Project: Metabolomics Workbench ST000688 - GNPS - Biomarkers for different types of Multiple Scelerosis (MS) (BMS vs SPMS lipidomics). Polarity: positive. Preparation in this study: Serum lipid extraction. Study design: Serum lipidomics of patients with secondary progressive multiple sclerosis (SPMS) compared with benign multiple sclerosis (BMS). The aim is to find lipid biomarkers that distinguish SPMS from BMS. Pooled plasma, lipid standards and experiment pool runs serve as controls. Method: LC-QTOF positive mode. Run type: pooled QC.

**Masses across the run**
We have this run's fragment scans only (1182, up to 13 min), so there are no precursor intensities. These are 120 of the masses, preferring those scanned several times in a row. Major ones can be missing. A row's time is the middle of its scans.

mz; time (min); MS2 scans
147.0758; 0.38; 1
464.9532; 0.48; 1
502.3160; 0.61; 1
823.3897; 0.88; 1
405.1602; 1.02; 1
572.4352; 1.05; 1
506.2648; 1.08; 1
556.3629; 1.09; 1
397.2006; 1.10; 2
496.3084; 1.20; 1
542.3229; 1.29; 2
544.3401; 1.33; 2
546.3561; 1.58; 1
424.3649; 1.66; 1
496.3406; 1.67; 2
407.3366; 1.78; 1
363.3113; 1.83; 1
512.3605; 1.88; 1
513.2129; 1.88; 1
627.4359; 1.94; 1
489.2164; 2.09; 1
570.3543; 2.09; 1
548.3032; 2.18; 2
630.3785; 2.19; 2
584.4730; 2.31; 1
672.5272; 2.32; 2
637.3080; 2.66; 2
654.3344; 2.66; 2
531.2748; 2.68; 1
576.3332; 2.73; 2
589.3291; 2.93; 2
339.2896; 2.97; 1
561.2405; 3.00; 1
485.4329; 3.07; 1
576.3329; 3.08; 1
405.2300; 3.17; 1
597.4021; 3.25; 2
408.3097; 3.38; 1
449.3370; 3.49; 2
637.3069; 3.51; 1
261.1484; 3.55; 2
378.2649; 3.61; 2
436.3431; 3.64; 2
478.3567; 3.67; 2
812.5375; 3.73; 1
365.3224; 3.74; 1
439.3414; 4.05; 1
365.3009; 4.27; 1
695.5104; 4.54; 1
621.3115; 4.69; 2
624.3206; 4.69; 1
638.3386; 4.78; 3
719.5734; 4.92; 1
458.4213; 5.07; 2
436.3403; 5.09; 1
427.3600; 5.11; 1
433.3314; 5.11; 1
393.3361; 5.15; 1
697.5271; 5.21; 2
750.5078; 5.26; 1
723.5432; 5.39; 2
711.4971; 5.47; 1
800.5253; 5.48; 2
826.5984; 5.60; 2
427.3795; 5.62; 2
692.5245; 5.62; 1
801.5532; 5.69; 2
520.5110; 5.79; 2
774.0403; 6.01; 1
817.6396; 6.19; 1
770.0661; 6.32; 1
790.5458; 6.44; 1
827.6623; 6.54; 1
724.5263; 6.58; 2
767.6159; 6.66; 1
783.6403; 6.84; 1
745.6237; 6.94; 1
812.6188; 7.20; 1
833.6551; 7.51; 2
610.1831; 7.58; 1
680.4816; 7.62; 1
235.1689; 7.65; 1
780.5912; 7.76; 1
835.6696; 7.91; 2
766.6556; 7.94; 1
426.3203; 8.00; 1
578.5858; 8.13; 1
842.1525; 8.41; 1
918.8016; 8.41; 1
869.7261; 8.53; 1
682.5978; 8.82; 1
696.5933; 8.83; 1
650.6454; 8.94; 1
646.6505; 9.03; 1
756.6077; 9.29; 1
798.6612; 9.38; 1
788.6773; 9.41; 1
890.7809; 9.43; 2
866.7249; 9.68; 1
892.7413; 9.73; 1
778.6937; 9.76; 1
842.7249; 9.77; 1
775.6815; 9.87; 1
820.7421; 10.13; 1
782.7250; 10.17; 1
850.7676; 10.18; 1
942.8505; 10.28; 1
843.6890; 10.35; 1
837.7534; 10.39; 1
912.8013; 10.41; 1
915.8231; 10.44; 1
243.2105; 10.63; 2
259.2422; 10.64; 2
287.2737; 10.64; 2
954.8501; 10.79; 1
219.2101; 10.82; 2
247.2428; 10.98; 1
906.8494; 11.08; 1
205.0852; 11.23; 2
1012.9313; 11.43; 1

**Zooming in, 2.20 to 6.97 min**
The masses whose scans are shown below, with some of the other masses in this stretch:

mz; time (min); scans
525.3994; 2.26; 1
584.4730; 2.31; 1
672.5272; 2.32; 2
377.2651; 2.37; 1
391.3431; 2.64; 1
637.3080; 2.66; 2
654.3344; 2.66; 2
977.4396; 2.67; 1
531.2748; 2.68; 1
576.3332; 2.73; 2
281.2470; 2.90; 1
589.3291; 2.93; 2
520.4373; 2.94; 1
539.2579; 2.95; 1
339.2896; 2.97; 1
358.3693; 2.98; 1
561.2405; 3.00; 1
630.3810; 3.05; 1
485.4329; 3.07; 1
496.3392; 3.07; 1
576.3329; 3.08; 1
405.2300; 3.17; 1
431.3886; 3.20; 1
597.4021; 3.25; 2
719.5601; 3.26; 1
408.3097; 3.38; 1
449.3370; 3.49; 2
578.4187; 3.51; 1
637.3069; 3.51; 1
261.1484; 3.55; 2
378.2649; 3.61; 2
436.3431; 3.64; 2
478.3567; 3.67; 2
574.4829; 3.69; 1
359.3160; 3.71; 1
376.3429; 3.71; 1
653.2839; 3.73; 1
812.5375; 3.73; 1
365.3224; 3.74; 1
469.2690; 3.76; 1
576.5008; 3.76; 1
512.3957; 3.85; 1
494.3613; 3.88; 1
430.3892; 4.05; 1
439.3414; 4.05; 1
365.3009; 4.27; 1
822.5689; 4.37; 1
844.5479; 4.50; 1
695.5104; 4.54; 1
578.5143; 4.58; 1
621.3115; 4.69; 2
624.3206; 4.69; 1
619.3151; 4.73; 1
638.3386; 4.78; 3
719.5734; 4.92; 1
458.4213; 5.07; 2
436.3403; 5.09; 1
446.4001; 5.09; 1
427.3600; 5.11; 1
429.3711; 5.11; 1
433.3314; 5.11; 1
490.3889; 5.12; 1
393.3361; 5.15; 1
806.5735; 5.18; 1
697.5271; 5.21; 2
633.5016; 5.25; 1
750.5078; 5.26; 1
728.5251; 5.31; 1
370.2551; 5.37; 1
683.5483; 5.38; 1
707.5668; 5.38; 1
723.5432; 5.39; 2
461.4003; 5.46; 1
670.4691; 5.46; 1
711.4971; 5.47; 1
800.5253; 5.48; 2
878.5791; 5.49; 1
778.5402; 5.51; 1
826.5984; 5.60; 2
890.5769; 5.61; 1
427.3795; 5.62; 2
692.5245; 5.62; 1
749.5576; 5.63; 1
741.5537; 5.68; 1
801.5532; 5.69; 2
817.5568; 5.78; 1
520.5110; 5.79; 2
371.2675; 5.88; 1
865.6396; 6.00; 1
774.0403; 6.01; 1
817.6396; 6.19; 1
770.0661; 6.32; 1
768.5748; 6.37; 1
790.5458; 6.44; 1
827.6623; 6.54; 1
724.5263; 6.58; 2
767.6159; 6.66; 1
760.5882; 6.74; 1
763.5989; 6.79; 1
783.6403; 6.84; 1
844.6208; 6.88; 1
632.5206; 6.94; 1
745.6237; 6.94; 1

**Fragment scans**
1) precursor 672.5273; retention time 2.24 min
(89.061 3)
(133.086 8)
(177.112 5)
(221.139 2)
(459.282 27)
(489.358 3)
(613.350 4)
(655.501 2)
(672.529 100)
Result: Ion C34H74NO11+, likely [M+NH4]+ of C34H70O11; structure open. Estimated probability 0.85. Likely class: Organooxygen compounds.
Assigned peaks:
- 672.529 C34H74NO11+ precursor
- 655.501 C34H71O11+ (NH3 lost)
- 459.282 C20H43O11+
- 221.139 C10H21O5+
- 177.112 C8H17O4+
- 133.086 C6H13O3+
- 89.061 C4H9O2+
Ranked candidates for C34H70O11 [M+NH4]+:
- CCCCCCCCCCCCCCOCCOCCOCCOCCOCCOCCOCCOCCOCCOCCO, p=35%
- CCCCCCCCCCCCC(C)OCCOCCOCCOCCOCCOCCOCCOCCOCCOCCO (in silico), p=5%
- other, p=60%

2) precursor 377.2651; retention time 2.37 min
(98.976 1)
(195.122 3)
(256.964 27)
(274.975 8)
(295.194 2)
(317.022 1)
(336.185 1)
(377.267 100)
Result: Ion formula probably C21H38NaO4+. This ion alone may not settle the call.

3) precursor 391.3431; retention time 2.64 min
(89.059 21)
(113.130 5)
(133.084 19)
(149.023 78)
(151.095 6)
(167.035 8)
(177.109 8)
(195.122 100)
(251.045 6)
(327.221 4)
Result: Ion C22H47O5+, likely [M+H]+ of C22H46O5; structure open. Estimated probability 0.91. Likely class: Organooxygen compounds.
Assigned peaks:
- 195.122 C8H19O5+
- 151.095 C6H15O4+
Ranked candidates for C22H46O5 [M+H]+:
- 2-[2-[2-(2-tetradecoxyethoxy)ethoxy]ethoxy]ethanol, CCCCCCCCCCCCCCOCCOCCOCCOCCO, p=38%
- CCCCCCCCCCCCC(C)OCCOCCOCCOCCO (in silico), p=3%
- other, p=59%

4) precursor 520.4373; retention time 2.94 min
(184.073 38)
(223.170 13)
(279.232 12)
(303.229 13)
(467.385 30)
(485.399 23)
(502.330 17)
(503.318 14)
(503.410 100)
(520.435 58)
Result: Neutral losses: NH3 to 503.410, H2O + NH3 to 485.399.

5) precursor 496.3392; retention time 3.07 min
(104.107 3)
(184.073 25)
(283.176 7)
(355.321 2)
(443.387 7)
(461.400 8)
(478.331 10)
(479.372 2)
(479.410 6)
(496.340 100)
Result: Composition C24H51NO7P+; not identified further. Estimated probability 1.00. Likely class: Glycerophospholipids.
Assigned peaks:
- 496.340 C24H51NO7P+ precursor
- 478.331 C24H49NO6P+ (H2O lost)
- 355.321 C22H43O3+
- 184.073 C5H15NO4P+
- 104.107 C5H14NO+

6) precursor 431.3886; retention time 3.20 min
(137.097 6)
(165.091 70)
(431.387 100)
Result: Composition C29H51O2+; not identified further. Estimated probability 1.00. Likely class: Prenol lipids.
Assigned peaks:
- 431.387 C29H51O2+ precursor
- 165.091 C10H13O2+
- 137.097 C9H13O+

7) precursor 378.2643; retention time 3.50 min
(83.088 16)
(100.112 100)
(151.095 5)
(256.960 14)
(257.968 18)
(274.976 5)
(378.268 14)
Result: Ion C22H36NO4+, likely [M+H]+ of C22H35NO4; structure open. Estimated probability 0.92. Likely class: Benzene and substituted derivatives.
Assigned peaks:
- 378.268 C22H36NO4+ precursor
- 100.112 C6H14N+

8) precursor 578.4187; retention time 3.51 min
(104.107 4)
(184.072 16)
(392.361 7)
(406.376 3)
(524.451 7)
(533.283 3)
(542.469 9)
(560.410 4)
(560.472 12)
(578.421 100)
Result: Fragments are those of a lysophosphatidylcholine. Mass fits LPC 22:1, C30H60NO7P, as [M+H]+. Double-bond position and branching are not determined.
Assigned peaks:
- 578.421 C30H61NO7P+ precursor
- 560.410 C30H59NO6P+ (H2O lost)
- 104.107 C5H14NO+

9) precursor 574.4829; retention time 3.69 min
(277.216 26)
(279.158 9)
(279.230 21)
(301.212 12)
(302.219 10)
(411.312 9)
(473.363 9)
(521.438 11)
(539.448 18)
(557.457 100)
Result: Composition C36H64NO4+; not identified further. Estimated probability 0.99.
Assigned peaks:
- 557.457 C36H61O4+ (NH3 lost)
- 539.448 C36H59O3+ (H2O + NH3 lost)
- 521.438 C36H57O2+ (2 H2O + NH3 lost)
- 473.363 C30H49O4+
- 279.230 C18H31O2+
- 279.158 C16H23O4+
- 277.216 C18H29O2+

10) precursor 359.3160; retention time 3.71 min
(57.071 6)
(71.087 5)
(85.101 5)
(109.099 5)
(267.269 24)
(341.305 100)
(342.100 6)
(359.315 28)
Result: Composition C21H43O4+; not identified further. Estimated probability 1.00. Likely class: Glycerolipids.
Assigned peaks:
- 359.315 C21H43O4+ precursor
- 341.305 C21H41O3+ (H2O lost)
- 267.269 C18H35O+ (C3H8O3 lost)
- 85.101 C6H13+
- 57.071 C4H9+

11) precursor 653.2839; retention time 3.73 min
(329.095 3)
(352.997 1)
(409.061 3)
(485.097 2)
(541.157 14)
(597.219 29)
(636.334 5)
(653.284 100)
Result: Best formula C36H39F3N2O6 as [M+H]+; not identified further.
Assigned peaks:
- 653.284 C36H40F3N2O6+ precursor
- 597.219 C32H32F3N2O6+ (C4H8 lost)
- 541.157 C28H24F3N2O6+
- 485.097 C24H16F3N2O6+

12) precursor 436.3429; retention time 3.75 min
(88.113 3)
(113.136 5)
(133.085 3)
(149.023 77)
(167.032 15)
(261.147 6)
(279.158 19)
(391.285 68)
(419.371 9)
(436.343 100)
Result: Ion C26H46NO4+, likely [M+NH4]+ of C26H42O4; structure open. Estimated probability 0.94. Likely class: Benzene and substituted derivatives.
Assigned peaks:
- 436.343 C26H46NO4+ precursor
- 391.285 C24H39O4+ (C2H7N lost)
- 279.158 C16H23O4+
- 149.023 C8H5O3+

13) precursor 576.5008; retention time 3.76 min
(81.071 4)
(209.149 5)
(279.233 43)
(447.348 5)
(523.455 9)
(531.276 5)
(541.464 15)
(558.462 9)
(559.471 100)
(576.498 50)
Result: Ion C36H66NO4+, likely [M+NH4]+ of C36H62O4; structure open. Estimated probability 0.95.
Assigned peaks:
- 576.498 C36H66NO4+ precursor
- 559.471 C36H63O4+ (NH3 lost)
- 541.464 C36H61O3+ (H2O + NH3 lost)
- 447.348 C28H47O4+
- 279.233 C18H31O2+

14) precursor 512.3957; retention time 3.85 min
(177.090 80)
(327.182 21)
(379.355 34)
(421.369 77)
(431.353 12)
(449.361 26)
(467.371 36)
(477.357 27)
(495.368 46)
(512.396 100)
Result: Composition C29H54NO6+; not identified further. Estimated probability 0.94.
Assigned peaks:
- 512.396 C29H54NO6+ precursor
- 495.368 C29H51O6+ (NH3 lost)
- 477.357 C29H49O5+ (H2O + NH3 lost)
- 467.371 C28H51O5+ (CH3NO lost)
- 449.361 C28H49O4+ (CH5NO2 lost)
- 431.353 C28H47O3+
- 421.369 C27H49O3+ (C2H5NO3 lost)
- 379.355 C25H47O2+
- 327.182 C17H27O6+
- 177.090 C11H13O2+

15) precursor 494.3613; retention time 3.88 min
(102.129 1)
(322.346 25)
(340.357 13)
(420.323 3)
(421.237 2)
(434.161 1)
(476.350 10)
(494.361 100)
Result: [M+H]+ of LPE O-20:1, C25H52NO6P; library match, given at the level the spectrum supports. Double-bond position and branching are not determined. (ether lysophosphatidylethanolamine).
Assigned peaks:
- 494.361 C25H53NO6P+ precursor
- 476.350 C25H51NO5P+ (H2O lost)
- 420.323 C22H47NO4P+ (C3H6O2 lost)
- 340.357 C22H46NO+
- 322.346 C22H44N+

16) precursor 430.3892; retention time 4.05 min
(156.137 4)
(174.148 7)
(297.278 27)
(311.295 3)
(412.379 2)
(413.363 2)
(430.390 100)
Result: Composition C25H52NO4+; not identified further. Estimated probability 1.00. Likely class: Fatty Acyls.
Assigned peaks:
- 430.390 C25H52NO4+ precursor
- 413.363 C25H49O4+ (NH3 lost)
- 412.379 C25H50NO3+ (H2O lost)
- 311.295 C20H39O2+
- 297.278 C19H37O2+
- 174.148 C9H20NO2+
- 156.137 C9H18NO+

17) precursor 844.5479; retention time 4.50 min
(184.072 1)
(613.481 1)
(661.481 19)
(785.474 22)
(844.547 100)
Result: Likely the lipid PC 38:6;O (C46H80NO9P, [M+Na]+). Estimated probability 0.80.
Assigned peaks:
- 844.547 C46H80NNaO9P+ precursor
- 785.474 C43H71NaO9P+ (C3H9N lost)

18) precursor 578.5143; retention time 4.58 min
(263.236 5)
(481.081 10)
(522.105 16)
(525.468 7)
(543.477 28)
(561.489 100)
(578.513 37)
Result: Ion C36H68NO4+, likely [M+NH4]+ of C36H64O4; structure open. Estimated probability 0.84. Likely class: Fatty Acyls.
Assigned peaks:
- 578.513 C36H68NO4+ precursor
- 561.489 C36H65O4+ (NH3 lost)
- 543.477 C36H63O3+ (H2O + NH3 lost)
- 525.468 C36H61O2+ (2 H2O + NH3 lost)
- 263.236 C18H31O+

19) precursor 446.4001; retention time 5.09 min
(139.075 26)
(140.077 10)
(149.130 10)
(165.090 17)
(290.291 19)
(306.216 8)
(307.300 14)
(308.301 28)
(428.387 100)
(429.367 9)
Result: Neutral losses: H2O to 428.387. Ranked ion formulas (unconfirmed): C29H52NO2+ 0.94. The first would be C29H51NO2 as [M+H]+. Under C29H52NO2+: assigned ions: 428.387 C29H50NO+, 307.300 C21H39O+, 165.090 C10H13O2+, 139.075 C8H11O2+.

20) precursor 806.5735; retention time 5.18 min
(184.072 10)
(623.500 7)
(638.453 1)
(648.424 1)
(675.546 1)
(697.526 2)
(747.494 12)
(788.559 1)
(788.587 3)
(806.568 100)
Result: Likely the lipid PC 36:3 (C44H82NO8P, [M+Na]+). Estimated probability 0.77.
Assigned peaks:
- 806.568 C44H82NNaO8P+ precursor
- 788.559 C44H80NNaO7P+ (H2O lost)
- 747.494 C41H73NaO8P+ (C3H9N lost)
- 697.526 C42H75NaO4P+

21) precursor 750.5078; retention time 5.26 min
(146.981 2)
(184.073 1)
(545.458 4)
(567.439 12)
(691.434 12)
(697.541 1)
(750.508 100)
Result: Ion C40H74NNaO8P+, likely [M+Na]+ of C40H74NO8P; structure open. Estimated probability 0.98. Likely class: Glycerophospholipids.
Assigned peaks:
- 750.508 C40H74NNaO8P+ precursor
- 691.434 C37H65NaO8P+ (C3H9N lost)
- 545.458 C35H61O4+
- 146.981 C2H5NaO4P+

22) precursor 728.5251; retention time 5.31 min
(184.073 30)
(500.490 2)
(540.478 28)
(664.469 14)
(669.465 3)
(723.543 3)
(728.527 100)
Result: Elutes with scan 21, and together they fit one molecule, C40H74NO8P, as [M+Na]+ there and [M+H]+ here. Likely the lipid PC 32:3 (C40H74NO8P, [M+H]+). This ion alone may not settle the call. Estimated probability 0.81.
Assigned peaks:
- 728.527 C40H75NO8P+ precursor
- 664.469 C38H67NO6P+
- 540.478 C36H62NO2+
- 184.073 C5H15NO4P+

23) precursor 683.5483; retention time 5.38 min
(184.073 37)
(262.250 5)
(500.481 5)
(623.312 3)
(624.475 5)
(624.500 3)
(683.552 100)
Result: Ion C39H76N2O5P+, likely [M+H-H2O]+ of C39H77N2O6P; structure open. Estimated probability 0.84.
Assigned peaks:
- 683.552 C39H76N2O5P+ precursor
- 624.475 C36H67NO5P+ (C3H9N lost)
- 500.481 C34H62NO+
- 184.073 C5H15NO4P+

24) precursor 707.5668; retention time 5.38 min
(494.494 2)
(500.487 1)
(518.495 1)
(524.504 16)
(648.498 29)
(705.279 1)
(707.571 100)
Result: Ranked ion formulas (unconfirmed): C38H80N2O7P+ 0.08.

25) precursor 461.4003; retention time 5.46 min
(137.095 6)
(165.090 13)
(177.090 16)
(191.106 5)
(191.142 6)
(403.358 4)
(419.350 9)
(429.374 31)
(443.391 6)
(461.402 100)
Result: Composition C30H53O3+; not identified further. Estimated probability 0.98.
Assigned peaks:
- 461.402 C30H53O3+ precursor
- 443.391 C30H51O2+ (H2O lost)
- 429.374 C29H49O2+ (CH4O lost)
- 419.350 C27H47O3+ (C3H6 lost)
- 403.358 C27H47O2+ (C3H6O lost)
- 191.142 C13H19O+
- 191.106 C12H15O2+
- 177.090 C11H13O2+
- 165.090 C10H13O2+

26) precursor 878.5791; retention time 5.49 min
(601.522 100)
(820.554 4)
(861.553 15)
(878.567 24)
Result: Composition C45H85NO13P+; not identified further. Estimated probability 0.95. Likely class: Glycerophospholipids.
Assigned peaks:
- 878.567 C45H85NO13P+ precursor
- 861.553 C45H82O13P+ (NH3 lost)

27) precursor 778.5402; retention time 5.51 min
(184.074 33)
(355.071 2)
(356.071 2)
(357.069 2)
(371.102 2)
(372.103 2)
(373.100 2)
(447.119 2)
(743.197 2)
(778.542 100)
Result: phosphatidylcholine; PC 36:6; C44H76NO8P; [M+H]+.
Assigned peaks:
- 778.542 C44H77NO8P+ precursor
- 371.102 C20H20O5P+
- 355.071 C19H16O5P+
- 184.074 C5H15NO4P+

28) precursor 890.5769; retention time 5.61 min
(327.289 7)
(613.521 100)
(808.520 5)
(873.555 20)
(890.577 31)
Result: Composition C46H85NO13P+; not identified further. Estimated probability 0.99. Likely class: Glycerophospholipids.
Assigned peaks:
- 890.577 C46H85NO13P+ precursor
- 327.289 C20H39O3+

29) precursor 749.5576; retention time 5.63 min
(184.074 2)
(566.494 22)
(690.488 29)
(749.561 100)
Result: Composition C41H79N2NaO6P+; not identified further.

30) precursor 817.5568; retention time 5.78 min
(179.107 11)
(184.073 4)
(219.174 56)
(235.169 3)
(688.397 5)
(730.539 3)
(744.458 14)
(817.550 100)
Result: Composition C48H73N4O7+; not identified further. Estimated probability 0.94. Likely class: Benzene and substituted derivatives.
Assigned peaks:
- 817.550 C48H73N4O7+ precursor
- 744.458 C44H62N3O7+ (C4H11N lost)
- 688.397 C40H54N3O7+
- 235.169 C15H23O2+
- 219.174 C15H23O+
- 179.107 C11H15O2+
Ranked candidates for C48H69N3O7 [M+NH4]+:
- CC(C)(C)c1cc(Cn2c(=O)n(Cc3cc(C(C)(C)C)c(O)c(C(C)(C)C)c3)c(=O)n(Cc3cc(C(C)(C)C)c(O)c(C(C)(C)CO)c3)c2=O)cc(C(C)(C)C)c1O (in silico), p=8%
- CC(C)(C)c1cc(Cn2c(=O)n(Cc3cc(C(C)(C)C)c(O)c(C(C)(C)C)c3)c(=O)n(Cc3cc(C(C)(C)C)c(O)c(C(C)(C)C)c3O)c2=O)cc(C(C)(C)C)c1O (in silico), p=6%
- other, p=86%

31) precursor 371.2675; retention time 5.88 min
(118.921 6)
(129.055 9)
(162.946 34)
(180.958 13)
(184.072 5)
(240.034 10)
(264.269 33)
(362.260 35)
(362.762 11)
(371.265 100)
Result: Fragments with one fitting formula: 129.055 C6H9O3+.

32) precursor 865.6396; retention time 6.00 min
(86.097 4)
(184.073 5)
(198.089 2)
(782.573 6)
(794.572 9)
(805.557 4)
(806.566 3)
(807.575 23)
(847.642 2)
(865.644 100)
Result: Neutral losses: C3H9N to 806.566. Fragments with one fitting formula: 86.097 C5H12N+.

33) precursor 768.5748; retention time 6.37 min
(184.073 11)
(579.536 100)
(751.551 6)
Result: Level 3: PG 34:0 | C40H79O10P | [M+NH4]+. Sum composition; the individual chains are not resolved.
Assigned peaks:
- 751.551 C40H80O10P+ (NH3 lost)
- 579.536 C37H71O4+

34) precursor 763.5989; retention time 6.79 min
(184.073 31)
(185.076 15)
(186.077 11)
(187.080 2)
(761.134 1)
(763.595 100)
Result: Ion formula probably C41H84N2O8P+. Estimated probability 0.68.
Assigned peaks:
- 763.595 C41H84N2O8P+ precursor
- 184.073 C5H15NO4P+

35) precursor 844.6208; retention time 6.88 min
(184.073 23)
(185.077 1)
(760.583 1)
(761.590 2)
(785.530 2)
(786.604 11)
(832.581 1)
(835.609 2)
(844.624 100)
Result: Level 3: PC O-42:8 | C50H86NO7P | [M+H]+.
Assigned peaks:
- 844.624 C50H87NO7P+ precursor
- 184.073 C5H15NO4P+

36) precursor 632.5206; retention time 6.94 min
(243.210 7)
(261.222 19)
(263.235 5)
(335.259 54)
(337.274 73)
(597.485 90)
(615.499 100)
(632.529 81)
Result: Ion C39H70NO5+, likely [M+NH4]+ of C39H66O5; structure open. Estimated probability 0.99. Likely class: Glycerolipids.
Assigned peaks:
- 632.529 C39H70NO5+ precursor
- 615.499 C39H67O5+ (NH3 lost)
- 597.485 C39H65O4+ (H2O + NH3 lost)
- 337.274 C21H37O3+
- 335.259 C21H35O3+
- 263.235 C18H31O+
- 261.222 C18H29O+
- 243.210 C18H27+

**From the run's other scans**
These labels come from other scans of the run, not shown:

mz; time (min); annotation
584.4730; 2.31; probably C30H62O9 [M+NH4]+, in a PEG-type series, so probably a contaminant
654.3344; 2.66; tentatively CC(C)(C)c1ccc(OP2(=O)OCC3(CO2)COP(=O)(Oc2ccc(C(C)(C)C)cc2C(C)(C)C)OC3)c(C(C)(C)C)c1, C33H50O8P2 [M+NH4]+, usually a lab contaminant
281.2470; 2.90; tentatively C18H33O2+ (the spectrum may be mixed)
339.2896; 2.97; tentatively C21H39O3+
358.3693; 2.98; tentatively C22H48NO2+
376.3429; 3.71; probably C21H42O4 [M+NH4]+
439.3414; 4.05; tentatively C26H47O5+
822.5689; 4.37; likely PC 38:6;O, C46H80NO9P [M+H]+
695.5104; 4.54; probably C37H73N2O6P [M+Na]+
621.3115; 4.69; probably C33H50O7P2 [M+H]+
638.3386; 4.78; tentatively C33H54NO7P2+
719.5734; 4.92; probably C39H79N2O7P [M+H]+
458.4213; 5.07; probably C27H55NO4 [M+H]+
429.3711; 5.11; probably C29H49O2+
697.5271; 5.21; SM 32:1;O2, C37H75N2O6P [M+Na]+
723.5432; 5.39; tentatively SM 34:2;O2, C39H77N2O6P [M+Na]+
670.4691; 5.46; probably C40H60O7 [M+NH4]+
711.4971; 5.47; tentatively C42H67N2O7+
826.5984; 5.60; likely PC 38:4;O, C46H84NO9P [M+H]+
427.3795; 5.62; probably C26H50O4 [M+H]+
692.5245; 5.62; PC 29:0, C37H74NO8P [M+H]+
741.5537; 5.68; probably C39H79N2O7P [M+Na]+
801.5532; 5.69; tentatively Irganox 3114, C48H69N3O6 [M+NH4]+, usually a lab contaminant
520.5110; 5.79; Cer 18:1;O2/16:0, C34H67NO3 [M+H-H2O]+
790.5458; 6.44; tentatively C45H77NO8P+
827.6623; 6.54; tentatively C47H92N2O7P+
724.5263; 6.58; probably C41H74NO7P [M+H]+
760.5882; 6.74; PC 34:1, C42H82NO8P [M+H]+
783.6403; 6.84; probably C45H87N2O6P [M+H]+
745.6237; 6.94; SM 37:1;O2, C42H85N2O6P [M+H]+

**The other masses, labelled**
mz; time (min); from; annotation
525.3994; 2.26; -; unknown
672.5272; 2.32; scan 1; probably C34H70O11 [M+NH4]+, in a PEG-type series, so probably a contaminant
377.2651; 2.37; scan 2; tentatively C21H38NaO4+
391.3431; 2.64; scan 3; probably C22H46O5 [M+H]+
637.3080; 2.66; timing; probably [M+H]+ of the molecule that gives 654.3344 (C33H50O8P2), usually a lab contaminant
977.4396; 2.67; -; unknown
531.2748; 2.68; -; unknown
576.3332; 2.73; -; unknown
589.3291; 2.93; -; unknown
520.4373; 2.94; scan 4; unknown
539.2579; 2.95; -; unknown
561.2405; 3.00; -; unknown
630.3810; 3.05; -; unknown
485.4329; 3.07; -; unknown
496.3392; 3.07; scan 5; C24H51NO7P+
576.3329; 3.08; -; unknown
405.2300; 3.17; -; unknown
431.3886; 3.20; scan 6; C29H51O2+
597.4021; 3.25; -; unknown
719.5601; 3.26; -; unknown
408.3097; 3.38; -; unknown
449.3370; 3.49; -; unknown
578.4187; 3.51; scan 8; LPC 22:1, C30H60NO7P [M+H]+
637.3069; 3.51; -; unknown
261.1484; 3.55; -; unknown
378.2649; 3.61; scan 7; probably C22H35NO4 [M+H]+
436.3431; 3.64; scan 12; probably C26H42O4 [M+NH4]+
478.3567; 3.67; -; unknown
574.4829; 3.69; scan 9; C36H64NO4+
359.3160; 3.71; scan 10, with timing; probably [M+H]+ of the molecule that gives 376.3429 (C21H42O4)
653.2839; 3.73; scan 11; probably C36H39F3N2O6 [M+H]+
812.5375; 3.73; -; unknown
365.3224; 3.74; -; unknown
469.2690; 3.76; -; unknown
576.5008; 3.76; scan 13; probably C36H62O4 [M+NH4]+
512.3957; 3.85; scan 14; C29H54NO6+
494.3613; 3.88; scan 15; putatively LPE O-20:1, C25H52NO6P [M+H]+
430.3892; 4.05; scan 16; C25H52NO4+
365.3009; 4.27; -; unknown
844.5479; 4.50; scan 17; likely PC 38:6;O, C46H80NO9P [M+Na]+
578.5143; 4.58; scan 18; probably C36H64O4 [M+NH4]+
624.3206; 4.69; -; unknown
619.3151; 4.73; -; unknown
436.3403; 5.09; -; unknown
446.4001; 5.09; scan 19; unknown
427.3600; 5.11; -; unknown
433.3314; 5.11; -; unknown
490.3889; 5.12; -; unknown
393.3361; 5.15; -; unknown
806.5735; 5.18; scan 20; likely PC 36:3, C44H82NO8P [M+Na]+
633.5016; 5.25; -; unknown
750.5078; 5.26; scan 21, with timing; probably [M+Na]+ of the molecule that gives 728.5251 (likely PC 32:3)
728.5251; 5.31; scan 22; likely PC 32:3, C40H74NO8P [M+H]+
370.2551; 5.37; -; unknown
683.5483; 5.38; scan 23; probably C39H77N2O6P [M+H-H2O]+
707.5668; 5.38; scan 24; unknown
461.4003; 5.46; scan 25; C30H53O3+
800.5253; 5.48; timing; probably [M+Na]+ of the molecule that gives 778.5402 (PC 36:6)
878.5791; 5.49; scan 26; C45H85NO13P+
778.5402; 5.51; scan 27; PC 36:6, C44H76NO8P [M+H]+
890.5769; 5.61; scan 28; C46H85NO13P+
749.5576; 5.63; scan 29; probably C41H79N2NaO6P+
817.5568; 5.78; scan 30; C48H73N4O7+
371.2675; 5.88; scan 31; unknown
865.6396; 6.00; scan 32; unknown
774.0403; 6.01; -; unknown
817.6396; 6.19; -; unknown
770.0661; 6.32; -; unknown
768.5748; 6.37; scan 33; PG 34:0 or its isomer BMP, C40H79O10P [M+NH4]+
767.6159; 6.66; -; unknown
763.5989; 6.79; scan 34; tentatively C41H84N2O8P+
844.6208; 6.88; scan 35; PC O-42:8, C50H86NO7P [M+H]+
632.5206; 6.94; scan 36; probably C39H66O5 [M+NH4]+

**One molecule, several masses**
- At 2.66 min, 2 masses probably come from one molecule, tentatively CC(C)(C)c1ccc(OP2(=O)OCC3(CO2)COP(=O)(Oc2ccc(C(C)(C)C)cc2C(C)(C)C)OC3)c(C(C)(C)C)c1 (C33H50O8P2), usually a lab contaminant: 654.3344 [M+NH4]+ and 637.3080 [M+H]+.
- At 3.71 min, 2 masses probably come from one molecule, C21H42O4: 376.3429 [M+NH4]+ and 359.3160 [M+H]+.
- At 5.31 min, 2 masses probably come from one molecule, likely PC 32:3 (C40H74NO8P): 728.5251 [M+H]+ and 750.5078 [M+Na]+.
- At 5.51 min, 2 masses probably come from one molecule, PC 36:6 (C44H76NO8P): 778.5402 [M+H]+ and 800.5253 [M+Na]+.